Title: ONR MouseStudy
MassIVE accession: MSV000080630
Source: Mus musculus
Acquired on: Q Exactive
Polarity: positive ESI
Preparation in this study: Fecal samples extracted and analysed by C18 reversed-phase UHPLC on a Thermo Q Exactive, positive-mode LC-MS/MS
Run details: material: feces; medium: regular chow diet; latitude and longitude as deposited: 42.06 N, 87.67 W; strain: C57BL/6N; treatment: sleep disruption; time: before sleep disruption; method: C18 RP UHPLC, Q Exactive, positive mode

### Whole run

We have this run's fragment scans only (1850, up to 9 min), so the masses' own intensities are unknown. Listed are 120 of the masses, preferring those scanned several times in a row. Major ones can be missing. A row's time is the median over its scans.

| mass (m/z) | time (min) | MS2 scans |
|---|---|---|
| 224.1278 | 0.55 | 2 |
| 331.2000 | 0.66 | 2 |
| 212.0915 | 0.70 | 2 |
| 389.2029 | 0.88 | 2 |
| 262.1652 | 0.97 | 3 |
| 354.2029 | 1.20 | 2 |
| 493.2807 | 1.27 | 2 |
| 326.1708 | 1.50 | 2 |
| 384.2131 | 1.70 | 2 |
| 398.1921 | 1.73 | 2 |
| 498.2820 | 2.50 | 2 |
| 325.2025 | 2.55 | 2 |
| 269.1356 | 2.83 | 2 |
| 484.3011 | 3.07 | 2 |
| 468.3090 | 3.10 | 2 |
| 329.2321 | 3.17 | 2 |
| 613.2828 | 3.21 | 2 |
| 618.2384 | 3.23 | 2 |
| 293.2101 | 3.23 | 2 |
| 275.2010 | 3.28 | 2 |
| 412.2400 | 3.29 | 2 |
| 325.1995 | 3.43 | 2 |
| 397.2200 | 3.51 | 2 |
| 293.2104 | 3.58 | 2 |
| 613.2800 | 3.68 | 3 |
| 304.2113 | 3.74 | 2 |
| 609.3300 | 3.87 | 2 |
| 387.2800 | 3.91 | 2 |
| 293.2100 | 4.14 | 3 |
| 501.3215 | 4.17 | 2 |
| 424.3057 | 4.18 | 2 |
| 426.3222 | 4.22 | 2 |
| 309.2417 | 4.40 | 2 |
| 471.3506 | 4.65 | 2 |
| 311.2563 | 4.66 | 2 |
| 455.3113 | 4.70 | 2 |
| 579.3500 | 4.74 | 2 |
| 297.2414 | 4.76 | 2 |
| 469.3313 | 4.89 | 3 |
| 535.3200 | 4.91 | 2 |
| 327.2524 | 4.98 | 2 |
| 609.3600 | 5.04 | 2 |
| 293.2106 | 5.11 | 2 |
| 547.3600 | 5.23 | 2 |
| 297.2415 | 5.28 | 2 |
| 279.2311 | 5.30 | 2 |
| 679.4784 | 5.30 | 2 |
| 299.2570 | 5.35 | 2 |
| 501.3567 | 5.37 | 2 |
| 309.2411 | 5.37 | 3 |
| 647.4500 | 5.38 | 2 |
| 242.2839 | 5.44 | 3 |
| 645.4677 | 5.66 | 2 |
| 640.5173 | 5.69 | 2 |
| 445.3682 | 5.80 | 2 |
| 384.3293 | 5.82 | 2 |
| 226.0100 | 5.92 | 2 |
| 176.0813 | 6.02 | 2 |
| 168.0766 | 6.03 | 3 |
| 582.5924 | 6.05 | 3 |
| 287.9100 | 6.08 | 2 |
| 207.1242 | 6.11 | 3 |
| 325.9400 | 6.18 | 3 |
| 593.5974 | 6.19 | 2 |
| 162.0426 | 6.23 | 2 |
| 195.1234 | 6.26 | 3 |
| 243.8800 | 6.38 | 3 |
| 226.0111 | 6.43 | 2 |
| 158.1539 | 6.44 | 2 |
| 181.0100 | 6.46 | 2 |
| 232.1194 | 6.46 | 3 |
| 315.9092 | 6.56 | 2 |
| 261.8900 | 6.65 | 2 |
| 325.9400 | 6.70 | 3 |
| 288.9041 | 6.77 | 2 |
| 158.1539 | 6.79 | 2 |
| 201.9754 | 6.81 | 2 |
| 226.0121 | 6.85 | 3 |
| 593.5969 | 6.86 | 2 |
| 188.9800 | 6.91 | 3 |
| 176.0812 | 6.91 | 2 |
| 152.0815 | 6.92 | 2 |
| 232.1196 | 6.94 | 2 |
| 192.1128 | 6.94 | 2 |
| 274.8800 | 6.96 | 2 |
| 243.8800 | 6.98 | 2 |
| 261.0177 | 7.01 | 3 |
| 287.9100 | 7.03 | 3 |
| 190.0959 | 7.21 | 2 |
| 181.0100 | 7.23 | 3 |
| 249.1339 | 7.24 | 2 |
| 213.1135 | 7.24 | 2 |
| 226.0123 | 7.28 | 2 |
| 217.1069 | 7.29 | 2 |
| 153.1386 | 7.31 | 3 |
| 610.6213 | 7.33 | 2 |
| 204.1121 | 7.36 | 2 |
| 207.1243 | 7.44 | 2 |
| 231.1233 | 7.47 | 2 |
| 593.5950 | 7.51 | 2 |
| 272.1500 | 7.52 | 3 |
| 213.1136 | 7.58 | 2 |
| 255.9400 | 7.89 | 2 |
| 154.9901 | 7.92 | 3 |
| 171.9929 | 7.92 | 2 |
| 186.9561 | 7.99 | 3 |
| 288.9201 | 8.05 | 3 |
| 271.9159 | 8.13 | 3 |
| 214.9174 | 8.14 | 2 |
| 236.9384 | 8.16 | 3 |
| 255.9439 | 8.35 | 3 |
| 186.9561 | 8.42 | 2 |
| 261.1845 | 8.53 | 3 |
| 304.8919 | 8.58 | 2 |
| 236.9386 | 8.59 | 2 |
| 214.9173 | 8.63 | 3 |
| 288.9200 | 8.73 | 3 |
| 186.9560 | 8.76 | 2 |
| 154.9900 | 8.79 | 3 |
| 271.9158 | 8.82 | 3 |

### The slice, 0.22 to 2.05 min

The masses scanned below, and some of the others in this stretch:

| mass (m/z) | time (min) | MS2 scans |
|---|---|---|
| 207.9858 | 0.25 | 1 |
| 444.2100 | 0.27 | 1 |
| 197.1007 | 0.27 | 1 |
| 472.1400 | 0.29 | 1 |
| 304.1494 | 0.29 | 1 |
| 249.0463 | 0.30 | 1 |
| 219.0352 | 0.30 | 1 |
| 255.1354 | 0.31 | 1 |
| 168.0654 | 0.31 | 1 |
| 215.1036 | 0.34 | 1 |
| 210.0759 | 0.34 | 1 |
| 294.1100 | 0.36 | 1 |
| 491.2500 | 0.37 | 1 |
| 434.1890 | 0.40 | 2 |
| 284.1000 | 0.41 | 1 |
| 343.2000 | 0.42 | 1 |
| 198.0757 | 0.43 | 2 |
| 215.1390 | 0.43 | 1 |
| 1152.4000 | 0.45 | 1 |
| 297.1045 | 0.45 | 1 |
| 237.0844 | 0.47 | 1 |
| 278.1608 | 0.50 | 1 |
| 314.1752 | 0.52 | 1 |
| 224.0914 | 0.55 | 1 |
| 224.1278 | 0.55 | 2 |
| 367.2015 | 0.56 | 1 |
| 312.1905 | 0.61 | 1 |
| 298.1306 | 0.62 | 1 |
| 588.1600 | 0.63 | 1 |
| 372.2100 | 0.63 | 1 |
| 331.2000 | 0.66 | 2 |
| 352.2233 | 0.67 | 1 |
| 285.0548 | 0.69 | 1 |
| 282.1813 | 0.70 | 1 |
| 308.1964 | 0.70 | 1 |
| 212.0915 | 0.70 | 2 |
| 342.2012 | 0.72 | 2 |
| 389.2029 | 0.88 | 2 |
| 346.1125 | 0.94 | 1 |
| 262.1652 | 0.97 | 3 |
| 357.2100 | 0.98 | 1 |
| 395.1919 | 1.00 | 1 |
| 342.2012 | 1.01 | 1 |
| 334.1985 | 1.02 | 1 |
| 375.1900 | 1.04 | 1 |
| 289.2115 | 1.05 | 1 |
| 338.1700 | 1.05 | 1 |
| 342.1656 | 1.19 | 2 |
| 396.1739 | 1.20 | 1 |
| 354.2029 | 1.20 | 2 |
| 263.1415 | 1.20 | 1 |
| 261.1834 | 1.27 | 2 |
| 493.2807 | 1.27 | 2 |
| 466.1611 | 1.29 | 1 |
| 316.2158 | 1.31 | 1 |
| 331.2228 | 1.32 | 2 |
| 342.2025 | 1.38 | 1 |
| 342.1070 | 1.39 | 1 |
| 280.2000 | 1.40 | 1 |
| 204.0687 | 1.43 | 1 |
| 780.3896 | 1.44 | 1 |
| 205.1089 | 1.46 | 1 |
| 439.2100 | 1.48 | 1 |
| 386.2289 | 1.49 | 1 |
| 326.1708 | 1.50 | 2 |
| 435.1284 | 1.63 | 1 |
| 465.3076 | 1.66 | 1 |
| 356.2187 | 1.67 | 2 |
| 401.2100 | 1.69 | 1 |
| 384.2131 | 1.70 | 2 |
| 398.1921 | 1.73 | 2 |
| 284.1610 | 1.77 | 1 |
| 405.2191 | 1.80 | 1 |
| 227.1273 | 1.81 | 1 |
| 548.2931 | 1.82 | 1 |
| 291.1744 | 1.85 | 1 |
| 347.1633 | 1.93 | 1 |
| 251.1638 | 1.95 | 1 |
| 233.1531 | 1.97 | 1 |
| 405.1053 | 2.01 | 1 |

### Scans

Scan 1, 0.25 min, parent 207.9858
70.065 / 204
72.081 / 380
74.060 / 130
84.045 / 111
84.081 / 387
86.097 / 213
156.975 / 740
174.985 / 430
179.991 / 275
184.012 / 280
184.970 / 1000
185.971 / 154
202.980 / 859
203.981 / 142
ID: Likely inorganic or metal-containing ion. (p = 0.80)

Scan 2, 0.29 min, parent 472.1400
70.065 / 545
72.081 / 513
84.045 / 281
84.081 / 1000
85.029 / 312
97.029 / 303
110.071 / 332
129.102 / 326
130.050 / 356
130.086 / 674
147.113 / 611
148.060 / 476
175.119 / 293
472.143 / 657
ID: Fragments with one fitting formula: 130.050 C5H8NO3+, 85.029 C4H5O2+, 84.081 C5H10N+, 84.045 C4H6NO+, 72.081 C4H10N+, 70.065 C4H8N+. No confident formula. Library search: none.

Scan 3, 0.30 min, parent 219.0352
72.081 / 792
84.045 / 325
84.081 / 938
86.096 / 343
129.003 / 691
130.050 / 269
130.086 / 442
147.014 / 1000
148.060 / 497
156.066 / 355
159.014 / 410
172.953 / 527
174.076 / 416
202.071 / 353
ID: Neutral losses: C2H4O2 to 159.014. No confident formula. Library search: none.

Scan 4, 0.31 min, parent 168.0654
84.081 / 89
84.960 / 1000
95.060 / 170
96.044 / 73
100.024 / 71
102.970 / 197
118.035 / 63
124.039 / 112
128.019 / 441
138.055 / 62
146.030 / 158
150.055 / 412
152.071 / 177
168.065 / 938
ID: Ion formula probably C8H10NO3+. Some main peaks are unassigned, so the spectrum may be mixed.

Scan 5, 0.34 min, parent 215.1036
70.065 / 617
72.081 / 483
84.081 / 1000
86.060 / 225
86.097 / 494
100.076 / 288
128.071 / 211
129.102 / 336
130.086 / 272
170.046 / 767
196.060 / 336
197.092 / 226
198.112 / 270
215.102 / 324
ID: Ion C9H15N2O4+, likely [M+H]+ of C9H14N2O4; structure open. (p = 0.75).
Peak assignments:
  70.065 C4H8N+
  72.081 C4H10N+
  84.081 C5H10N+
  86.060 C4H8NO+
  86.097 C5H12N+
  100.076 C5H10NO+
  128.071 C6H10NO2+ loss of C3H5NO2
  129.102 C6H13N2O+ loss of C3H2O3
  130.086 C6H12NO2+ loss of C3H3NO2
  197.092 C9H13N2O3+ loss of H2O
  215.102 precursor

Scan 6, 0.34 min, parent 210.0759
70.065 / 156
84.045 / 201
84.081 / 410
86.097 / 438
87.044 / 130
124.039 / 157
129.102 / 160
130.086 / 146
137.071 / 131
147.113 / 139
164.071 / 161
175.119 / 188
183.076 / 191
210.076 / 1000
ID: The ion is C10H12NO4+.

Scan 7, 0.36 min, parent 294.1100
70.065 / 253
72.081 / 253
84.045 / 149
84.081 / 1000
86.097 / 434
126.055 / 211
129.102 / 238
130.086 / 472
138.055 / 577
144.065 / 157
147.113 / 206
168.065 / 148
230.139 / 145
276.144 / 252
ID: Fragments with one fitting formula: 144.065 C6H10NO3+, 86.097 C5H12N+, 84.081 C5H10N+, 84.045 C4H6NO+, 72.081 C4H10N+, 70.065 C4H8N+. No confident formula. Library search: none.

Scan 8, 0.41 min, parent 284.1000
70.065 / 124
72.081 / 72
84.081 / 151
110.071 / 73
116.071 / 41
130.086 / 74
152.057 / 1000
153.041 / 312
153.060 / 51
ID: Tentatively Guanosine, Nc1nc2c(ncn2C2OC(CO)C(O)C2O)c(=O)[nH]1 (C10H13N5O5, [M+H]+). (p = 0.64). Class: Purine nucleosides.
Peak assignments:
  70.065 C4H8N+
  72.081 C4H10N+
  84.081 C5H10N+
  110.071 C5H8N3+
  116.071 C5H10NO2+
  130.086 C6H12NO2+
  152.057 C5H6N5O+
  153.041 C5H5N4O2+
Candidates for C10H13N5O5 [M+H]+, with the chance of each:
  Guanosine, Nc1nc2c(ncn2C2OC(CO)C(O)C2O)c(=O)[nH]1 (64%)
  something else (36%)

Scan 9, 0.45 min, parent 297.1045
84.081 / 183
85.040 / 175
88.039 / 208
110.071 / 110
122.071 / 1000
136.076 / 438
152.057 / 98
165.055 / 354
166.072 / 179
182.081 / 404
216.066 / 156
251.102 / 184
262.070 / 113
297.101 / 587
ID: Fragments with one fitting formula: 88.039 C3H6NO2+, 85.040 C3H5N2O+, 84.081 C5H10N+. Tentative formulas, best first: C11H18N2NaO6+ 0.10. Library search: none.

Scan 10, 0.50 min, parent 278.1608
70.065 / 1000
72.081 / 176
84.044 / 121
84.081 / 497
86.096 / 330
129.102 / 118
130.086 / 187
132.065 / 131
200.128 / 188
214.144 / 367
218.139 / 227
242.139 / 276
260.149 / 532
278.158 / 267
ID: Ion formula probably C12H24NO6+. (p = 0.50).
Peak assignments:
  70.065 C4H8N+
  72.081 C4H10N+
  84.044 C4H6NO+
  84.081 C5H10N+
  86.096 C5H12N+
  130.086 C6H12NO2+
  132.065 C5H10NO3+
  200.128 C10H18NO3+ loss of C2H6O3
  214.144 C11H20NO3+ loss of CH2O2 + H2O
  218.139 C10H20NO4+ loss of C2H4O2
  242.139 C12H20NO4+ loss of 2 H2O
  260.149 C12H22NO5+ loss of H2O
  278.158 precursor

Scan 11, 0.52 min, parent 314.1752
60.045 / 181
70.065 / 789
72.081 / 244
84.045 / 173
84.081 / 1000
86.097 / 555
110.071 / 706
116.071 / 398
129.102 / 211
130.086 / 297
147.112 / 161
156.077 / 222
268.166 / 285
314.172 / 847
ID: Fragments with one fitting formula: 147.112 C6H15N2O2+, 116.071 C5H10NO2+, 86.097 C5H12N+, 84.081 C5H10N+, 84.045 C4H6NO+, 72.081 C4H10N+, 70.065 C4H8N+, 60.045 C2H6NO+. No confident formula. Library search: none.

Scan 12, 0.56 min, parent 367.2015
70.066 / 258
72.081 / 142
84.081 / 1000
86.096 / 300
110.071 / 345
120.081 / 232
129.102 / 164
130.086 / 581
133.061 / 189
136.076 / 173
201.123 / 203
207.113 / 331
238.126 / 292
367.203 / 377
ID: Fragments with one fitting formula: 120.081 C8H10N+, 86.096 C5H12N+, 84.081 C5H10N+, 72.081 C4H10N+, 70.066 C4H8N+. No confident formula. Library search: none.

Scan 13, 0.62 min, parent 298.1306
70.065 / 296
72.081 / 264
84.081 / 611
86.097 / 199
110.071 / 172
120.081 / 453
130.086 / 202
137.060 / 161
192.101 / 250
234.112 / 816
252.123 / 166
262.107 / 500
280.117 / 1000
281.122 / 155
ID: Ion formula probably C14H20NO6+. A better scan would help confirm this. (p = 0.68).
Peak assignments:
  70.065 C4H8N+
  72.081 C4H10N+
  84.081 C5H10N+
  86.097 C5H12N+
  120.081 C8H10N+
  130.086 C6H12NO2+
  137.060 C8H9O2+
  192.101 C11H14NO2+
  234.112 C13H16NO3+ loss of CH2O2 + H2O
  252.123 C13H18NO4+ loss of CH2O2
  262.107 C14H16NO4+ loss of 2 H2O
  280.117 C14H18NO5+ loss of H2O
Candidates for C14H19NO6 [M+H]+, with the chance of each:
  O=C(O)C(Cc1ccccc1)NCC(=O)C(O)C(O)CO (14%)
  O=C(O)C(Cc1ccccc1)NCC1(O)OCC(O)C1O (11%)
  something else (75%)

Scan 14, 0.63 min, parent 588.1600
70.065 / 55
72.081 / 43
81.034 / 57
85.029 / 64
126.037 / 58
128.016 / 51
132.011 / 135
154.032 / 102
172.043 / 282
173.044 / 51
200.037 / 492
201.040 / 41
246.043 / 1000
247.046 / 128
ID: Fragments with one fitting formula: 85.029 C4H5O2+, 70.065 C4H8N+. No confident formula. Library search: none.

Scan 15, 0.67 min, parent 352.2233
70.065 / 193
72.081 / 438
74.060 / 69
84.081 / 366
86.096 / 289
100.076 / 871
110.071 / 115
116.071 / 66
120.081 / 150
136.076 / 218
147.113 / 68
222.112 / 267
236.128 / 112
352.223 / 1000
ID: Ion formula probably C18H30N3O4+. This spectrum alone may not be enough to confirm it. (p = 0.53).
Peak assignments:
  70.065 C4H8N+
  72.081 C4H10N+
  74.060 C3H8NO+
  84.081 C5H10N+
  86.096 C5H12N+
  100.076 C5H10NO+
  110.071 C5H8N3+
  116.071 C5H10NO2+
  120.081 C8H10N+
  136.076 C8H10NO+
  147.113 C6H15N2O2+
  222.112 C12H16NO3+
  236.128 C13H18NO3+
  352.223 precursor
Candidates for C18H29N3O4 [M+H]+, with the chance of each:
  CC(=O)NCCCCNCCCNC(=O)CCc1ccc(O)c(O)c1 (in silico) (7%)
  CC(=O)NCCCNCCCCNC(=O)CCc1ccc(O)c(O)c1 (in silico) (3%)
  something else (90%)

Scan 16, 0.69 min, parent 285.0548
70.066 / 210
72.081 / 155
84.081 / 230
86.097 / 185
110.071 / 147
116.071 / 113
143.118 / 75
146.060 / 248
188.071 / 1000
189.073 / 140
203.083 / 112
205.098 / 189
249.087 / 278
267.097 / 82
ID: Likely 3-(1H-indol-3-yl)-2-(sulfoamino)propanoic acid, O=C(O)C(Cc1c[nH]c2ccccc12)NS(=O)(=O)O (C11H12N2O5S, [M+H]+). (p = 0.71).
Peak assignments:
  70.066 C4H8N+
  84.081 C5H10N+
  116.071 C5H10NO2+
  146.060 C9H8NO+
  188.071 C11H10NO2+ (*C(Cc1c[nH]c2ccccc12)C(=O)O)
  203.083 C11H11N2O2+ (*NC(Cc1c[nH]c2ccccc12)C(=O)O)
  205.098 C11H13N2O2+ (*NC(Cc1c[nH]c2ccccc12)C(=O)O)
Candidates for C11H12N2O5S [M+H]+, with the chance of each:
  3-(1H-indol-3-yl)-2-(sulfoamino)propanoic acid, O=C(O)C(Cc1c[nH]c2ccccc12)NS(=O)(=O)O (71%)
  something else (29%)

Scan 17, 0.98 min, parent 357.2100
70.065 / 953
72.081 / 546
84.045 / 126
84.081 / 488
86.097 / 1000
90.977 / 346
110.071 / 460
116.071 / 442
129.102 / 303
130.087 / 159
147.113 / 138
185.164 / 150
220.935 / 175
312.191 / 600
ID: Ion formula probably C16H29N4O5+. (p = 0.76).
Peak assignments:
  70.065 C4H8N+
  72.081 C4H10N+
  84.045 C4H6NO+
  84.081 C5H10N+
  86.097 C5H12N+
  110.071 C5H8N3+
  116.071 C5H10NO2+
  129.102 C6H13N2O+
  130.087 C6H12NO2+
  147.113 C6H15N2O2+
  185.164 C10H21N2O+
  312.191 C15H26N3O4+ loss of CH3NO

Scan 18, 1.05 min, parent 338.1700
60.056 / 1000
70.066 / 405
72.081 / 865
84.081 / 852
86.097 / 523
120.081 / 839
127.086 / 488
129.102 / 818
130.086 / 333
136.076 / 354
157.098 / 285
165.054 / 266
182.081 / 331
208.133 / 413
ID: [M+H]+ of C16H23N3O5; a weak lead is Val-Gly-Tyr, CC(C)C(N)C(=O)NCC(=O)NC(Cc1ccc(O)cc1)C(=O)O or something close to it. (p = 0.52).
Peak assignments:
  70.066 C4H8N+
  72.081 C4H10N+
  84.081 C5H10N+
  86.097 C5H12N+
  120.081 C8H10N+
  127.086 C6H11N2O+
  129.102 C6H13N2O+
  130.086 C6H12NO2+
  136.076 C8H10NO+
  157.098 C7H13N2O2+
  165.054 C9H9O3+
  182.081 C9H12NO3+
  208.133 C12H18NO2+
Candidates for C16H23N3O5 [M+H]+, with the chance of each:
  Val-Gly-Tyr, CC(C)C(N)C(=O)NCC(=O)NC(Cc1ccc(O)cc1)C(=O)O (33%)
  Gly-Val-Tyr, CC(C)C(NC(=O)CN)C(=O)NC(Cc1ccc(O)cc1)C(=O)O (8%)
  something else (59%)

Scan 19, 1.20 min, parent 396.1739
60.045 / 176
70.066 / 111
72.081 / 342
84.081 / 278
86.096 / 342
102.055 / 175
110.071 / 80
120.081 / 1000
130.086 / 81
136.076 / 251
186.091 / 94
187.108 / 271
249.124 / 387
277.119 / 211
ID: [M+H]+ of C18H25N3O7; a weak lead is Phe-Glu-Thr, CC(O)C(NC(=O)C(CCC(=O)O)NC(=O)C(N)Cc1ccccc1)C(=O)O or something close to it. (p = 0.52).
Peak assignments:
  60.045 C2H6NO+
  70.066 C4H8N+
  72.081 C4H10N+
  84.081 C5H10N+
  86.096 C5H12N+
  102.055 C4H8NO2+
  110.071 C5H8N3+
  120.081 C8H10N+
  130.086 C6H12NO2+
  136.076 C8H10NO+
  186.091 C12H12NO+
  187.108 C8H15N2O3+
  249.124 C13H17N2O3+
  277.119 C14H17N2O4+
Candidates for C18H25N3O7 [M+H]+, with the chance of each:
  Phe-Glu-Thr, CC(O)C(NC(=O)C(CCC(=O)O)NC(=O)C(N)Cc1ccccc1)C(=O)O (40%)
  Glu-Phe-Thr, CC(O)C(NC(=O)C(Cc1ccccc1)NC(=O)C(N)CCC(=O)O)C(=O)O (20%)
  something else (40%)

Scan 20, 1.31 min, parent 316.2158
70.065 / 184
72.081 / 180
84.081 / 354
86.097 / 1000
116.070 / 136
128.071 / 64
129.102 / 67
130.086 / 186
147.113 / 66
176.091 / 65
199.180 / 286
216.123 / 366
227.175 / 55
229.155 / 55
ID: Fragments with one fitting formula: 116.070 C5H10NO2+, 86.097 C5H12N+, 84.081 C5H10N+, 72.081 C4H10N+, 70.065 C4H8N+. No confident formula. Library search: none.

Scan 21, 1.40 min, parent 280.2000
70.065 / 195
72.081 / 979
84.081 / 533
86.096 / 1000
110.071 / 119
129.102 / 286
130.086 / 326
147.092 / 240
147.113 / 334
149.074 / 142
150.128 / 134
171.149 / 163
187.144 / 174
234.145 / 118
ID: Fragments with one fitting formula: 150.128 C10H16N+, 86.096 C5H12N+, 84.081 C5H10N+, 72.081 C4H10N+, 70.065 C4H8N+. No confident formula. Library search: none.

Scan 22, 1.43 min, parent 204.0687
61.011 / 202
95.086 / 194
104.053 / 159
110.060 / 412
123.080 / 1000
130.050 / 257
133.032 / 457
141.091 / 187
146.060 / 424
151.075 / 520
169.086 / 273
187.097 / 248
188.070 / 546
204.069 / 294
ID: Fragments with one fitting formula: 130.050 C5H8NO3+, 95.086 C7H11+. No confident formula. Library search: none.

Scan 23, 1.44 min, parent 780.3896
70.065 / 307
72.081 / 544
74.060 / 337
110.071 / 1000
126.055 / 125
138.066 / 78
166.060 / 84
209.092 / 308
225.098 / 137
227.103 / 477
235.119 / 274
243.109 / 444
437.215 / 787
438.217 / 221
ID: Ion formula probably C34H54N9O12+. (p = 0.69).
Peak assignments:
  70.065 C4H8N+
  72.081 C4H10N+
  74.060 C3H8NO+
  110.071 C5H8N3+
  126.055 C6H8NO2+
  138.066 C6H8N3O+
  166.060 C7H8N3O2+
  209.092 C10H13N2O3+
Candidates for C34H53N9O12 [M+H]+, with the chance of each:
  CC(=O)NC(C(=O)NC(C(=O)NC(C(=O)N1CCCC1C(=O)N1CCCC1C(=O)NC(Cc1cnc[nH]1)C(=O)NC(CO)C(=O)O)C(C)C)C(C)O)C(C)O (in silico) (16%)
  something else (84%)

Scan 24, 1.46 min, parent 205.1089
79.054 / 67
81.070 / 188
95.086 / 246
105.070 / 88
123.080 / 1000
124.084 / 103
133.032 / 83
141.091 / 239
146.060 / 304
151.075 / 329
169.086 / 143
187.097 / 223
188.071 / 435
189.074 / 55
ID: Fragments with one fitting formula: 95.086 C7H11+, 81.070 C6H9+. No confident formula. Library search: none.

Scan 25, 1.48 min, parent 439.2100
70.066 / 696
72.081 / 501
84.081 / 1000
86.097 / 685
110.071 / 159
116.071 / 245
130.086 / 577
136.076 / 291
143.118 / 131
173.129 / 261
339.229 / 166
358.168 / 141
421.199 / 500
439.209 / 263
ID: Neutral losses: H2O to 421.199. Fragments with one fitting formula: 116.071 C5H10NO2+, 86.097 C5H12N+, 84.081 C5H10N+, 72.081 C4H10N+, 70.066 C4H8N+. Tentative formulas, best first: C18H35N2O8S+ 0.17; C21H31N2O8+ 0.14. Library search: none.

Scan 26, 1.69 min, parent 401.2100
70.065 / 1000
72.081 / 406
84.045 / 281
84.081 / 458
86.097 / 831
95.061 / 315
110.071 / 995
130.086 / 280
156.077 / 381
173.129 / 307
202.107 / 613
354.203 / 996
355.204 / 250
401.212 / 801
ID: Fragments with one fitting formula: 95.061 C5H7N2+, 86.097 C5H12N+, 84.081 C5H10N+, 84.045 C4H6NO+, 72.081 C4H10N+, 70.065 C4H8N+. No confident formula. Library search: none.

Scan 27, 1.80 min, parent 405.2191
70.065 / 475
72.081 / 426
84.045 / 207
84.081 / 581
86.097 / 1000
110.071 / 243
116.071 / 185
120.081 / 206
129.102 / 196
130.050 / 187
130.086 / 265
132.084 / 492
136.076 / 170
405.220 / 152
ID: Fragments with one fitting formula: 130.050 C5H8NO3+, 120.081 C8H10N+, 116.071 C5H10NO2+, 86.097 C5H12N+, 84.081 C5H10N+, 84.045 C4H6NO+, 72.081 C4H10N+, 70.065 C4H8N+. No confident formula. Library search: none.

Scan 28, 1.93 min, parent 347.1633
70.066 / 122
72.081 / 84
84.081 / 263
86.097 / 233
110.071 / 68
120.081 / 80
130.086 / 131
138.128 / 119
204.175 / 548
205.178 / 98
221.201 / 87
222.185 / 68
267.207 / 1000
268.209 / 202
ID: Neutral losses: SO3 to 267.207. Fragments with one fitting formula: 138.128 C9H16N+, 120.081 C8H10N+, 86.097 C5H12N+, 84.081 C5H10N+, 72.081 C4H10N+, 70.066 C4H8N+. Tentative formulas, best first: C15H27N2O5S+ 0.10. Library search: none.

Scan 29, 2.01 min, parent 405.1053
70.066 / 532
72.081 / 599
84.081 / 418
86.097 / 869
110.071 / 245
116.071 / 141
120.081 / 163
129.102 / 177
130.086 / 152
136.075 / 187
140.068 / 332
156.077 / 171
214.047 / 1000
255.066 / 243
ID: Ion formula probably C20H18N2NaO6+. (p = 0.54).
Peak assignments:
  70.066 C4H8N+
  72.081 C4H10N+
  84.081 C5H10N+
  116.071 C5H10NO2+
  120.081 C8H10N+
  130.086 C6H12NO2+
  136.075 C8H10NO+
  214.047 C10H9NNaO3+
  255.066 C15H11O4+

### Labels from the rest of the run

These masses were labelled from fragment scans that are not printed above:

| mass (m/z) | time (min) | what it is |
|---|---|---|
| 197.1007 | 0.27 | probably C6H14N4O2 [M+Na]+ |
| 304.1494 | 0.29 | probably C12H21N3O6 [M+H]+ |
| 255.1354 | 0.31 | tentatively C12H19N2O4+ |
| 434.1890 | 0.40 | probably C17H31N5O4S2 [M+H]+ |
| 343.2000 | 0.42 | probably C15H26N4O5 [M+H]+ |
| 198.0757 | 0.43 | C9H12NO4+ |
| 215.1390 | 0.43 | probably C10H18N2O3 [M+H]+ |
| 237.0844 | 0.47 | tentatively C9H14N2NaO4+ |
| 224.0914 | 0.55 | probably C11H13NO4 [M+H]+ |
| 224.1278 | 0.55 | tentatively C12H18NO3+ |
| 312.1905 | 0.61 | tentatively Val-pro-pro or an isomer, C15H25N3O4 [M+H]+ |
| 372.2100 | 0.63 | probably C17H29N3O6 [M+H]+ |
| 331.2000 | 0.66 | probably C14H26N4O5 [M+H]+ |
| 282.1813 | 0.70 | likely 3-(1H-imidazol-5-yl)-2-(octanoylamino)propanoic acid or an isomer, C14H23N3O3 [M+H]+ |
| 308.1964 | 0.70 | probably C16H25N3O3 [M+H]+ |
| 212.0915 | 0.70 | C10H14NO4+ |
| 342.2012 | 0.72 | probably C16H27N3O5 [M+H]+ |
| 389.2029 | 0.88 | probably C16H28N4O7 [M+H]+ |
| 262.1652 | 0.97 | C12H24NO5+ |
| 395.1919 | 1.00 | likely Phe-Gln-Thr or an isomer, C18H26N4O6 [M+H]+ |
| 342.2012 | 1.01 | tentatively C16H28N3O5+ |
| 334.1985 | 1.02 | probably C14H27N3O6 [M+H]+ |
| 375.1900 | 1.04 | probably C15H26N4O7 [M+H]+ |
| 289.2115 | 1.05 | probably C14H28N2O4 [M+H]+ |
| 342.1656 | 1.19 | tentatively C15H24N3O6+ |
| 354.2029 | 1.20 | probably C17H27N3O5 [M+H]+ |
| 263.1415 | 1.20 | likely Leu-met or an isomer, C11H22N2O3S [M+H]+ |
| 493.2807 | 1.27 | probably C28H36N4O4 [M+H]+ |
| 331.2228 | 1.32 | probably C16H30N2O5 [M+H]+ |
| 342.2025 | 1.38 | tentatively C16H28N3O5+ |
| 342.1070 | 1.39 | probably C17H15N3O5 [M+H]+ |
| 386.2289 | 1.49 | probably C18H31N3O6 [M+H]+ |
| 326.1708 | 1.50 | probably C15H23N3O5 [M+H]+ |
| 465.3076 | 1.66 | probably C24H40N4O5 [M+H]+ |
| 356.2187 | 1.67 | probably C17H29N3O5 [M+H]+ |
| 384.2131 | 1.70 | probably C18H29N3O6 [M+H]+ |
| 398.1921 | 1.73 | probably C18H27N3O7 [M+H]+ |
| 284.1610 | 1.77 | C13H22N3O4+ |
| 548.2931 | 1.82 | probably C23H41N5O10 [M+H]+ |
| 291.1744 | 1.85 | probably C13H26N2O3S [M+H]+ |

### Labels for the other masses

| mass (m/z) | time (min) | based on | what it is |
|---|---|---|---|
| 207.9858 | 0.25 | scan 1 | probably an inorganic or metal-containing ion |
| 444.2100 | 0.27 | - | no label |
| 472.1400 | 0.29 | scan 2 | no label |
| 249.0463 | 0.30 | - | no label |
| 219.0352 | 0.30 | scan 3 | no label |
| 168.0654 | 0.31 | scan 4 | tentatively C8H10NO3+ (the spectrum may be mixed) |
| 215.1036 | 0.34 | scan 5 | probably C9H14N2O4 [M+H]+ |
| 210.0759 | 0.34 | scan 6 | probably C10H12NO4+ |
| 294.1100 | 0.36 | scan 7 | no label |
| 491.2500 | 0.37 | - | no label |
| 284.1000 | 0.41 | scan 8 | tentatively Guanosine, C10H13N5O5 [M+H]+ |
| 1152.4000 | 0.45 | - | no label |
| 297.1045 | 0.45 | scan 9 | no label |
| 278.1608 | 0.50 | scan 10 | tentatively C12H24NO6+ |
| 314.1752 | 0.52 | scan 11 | no label |
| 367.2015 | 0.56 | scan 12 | no label |
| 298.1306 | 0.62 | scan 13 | tentatively C14H20NO6+ |
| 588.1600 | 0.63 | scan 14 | no label |
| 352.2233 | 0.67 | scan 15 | tentatively C18H30N3O4+ |
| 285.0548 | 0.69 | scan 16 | likely 3-(1H-indol-3-yl)-2-(sulfoamino)propanoic acid, C11H12N2O5S [M+H]+ |
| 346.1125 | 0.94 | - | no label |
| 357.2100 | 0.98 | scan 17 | tentatively C16H29N4O5+ |
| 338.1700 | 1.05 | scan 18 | tentatively Val-Gly-Tyr or an isomer, C16H23N3O5 [M+H]+ |
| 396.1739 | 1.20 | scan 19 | tentatively Phe-Glu-Thr or an isomer, C18H25N3O7 [M+H]+ |
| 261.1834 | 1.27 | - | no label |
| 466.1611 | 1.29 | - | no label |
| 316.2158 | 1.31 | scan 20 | no label |
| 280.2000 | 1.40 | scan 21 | no label |
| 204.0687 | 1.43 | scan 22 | no label |
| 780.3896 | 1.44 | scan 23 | tentatively C34H54N9O12+ |
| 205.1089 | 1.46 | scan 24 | no label |
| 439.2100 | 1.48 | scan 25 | no label |
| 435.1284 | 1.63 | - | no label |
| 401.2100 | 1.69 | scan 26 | no label |
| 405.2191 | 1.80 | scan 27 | no label |
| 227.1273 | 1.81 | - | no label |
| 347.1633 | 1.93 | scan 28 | no label |
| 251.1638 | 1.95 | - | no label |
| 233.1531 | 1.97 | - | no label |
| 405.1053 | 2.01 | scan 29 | tentatively C20H18N2NaO6+ |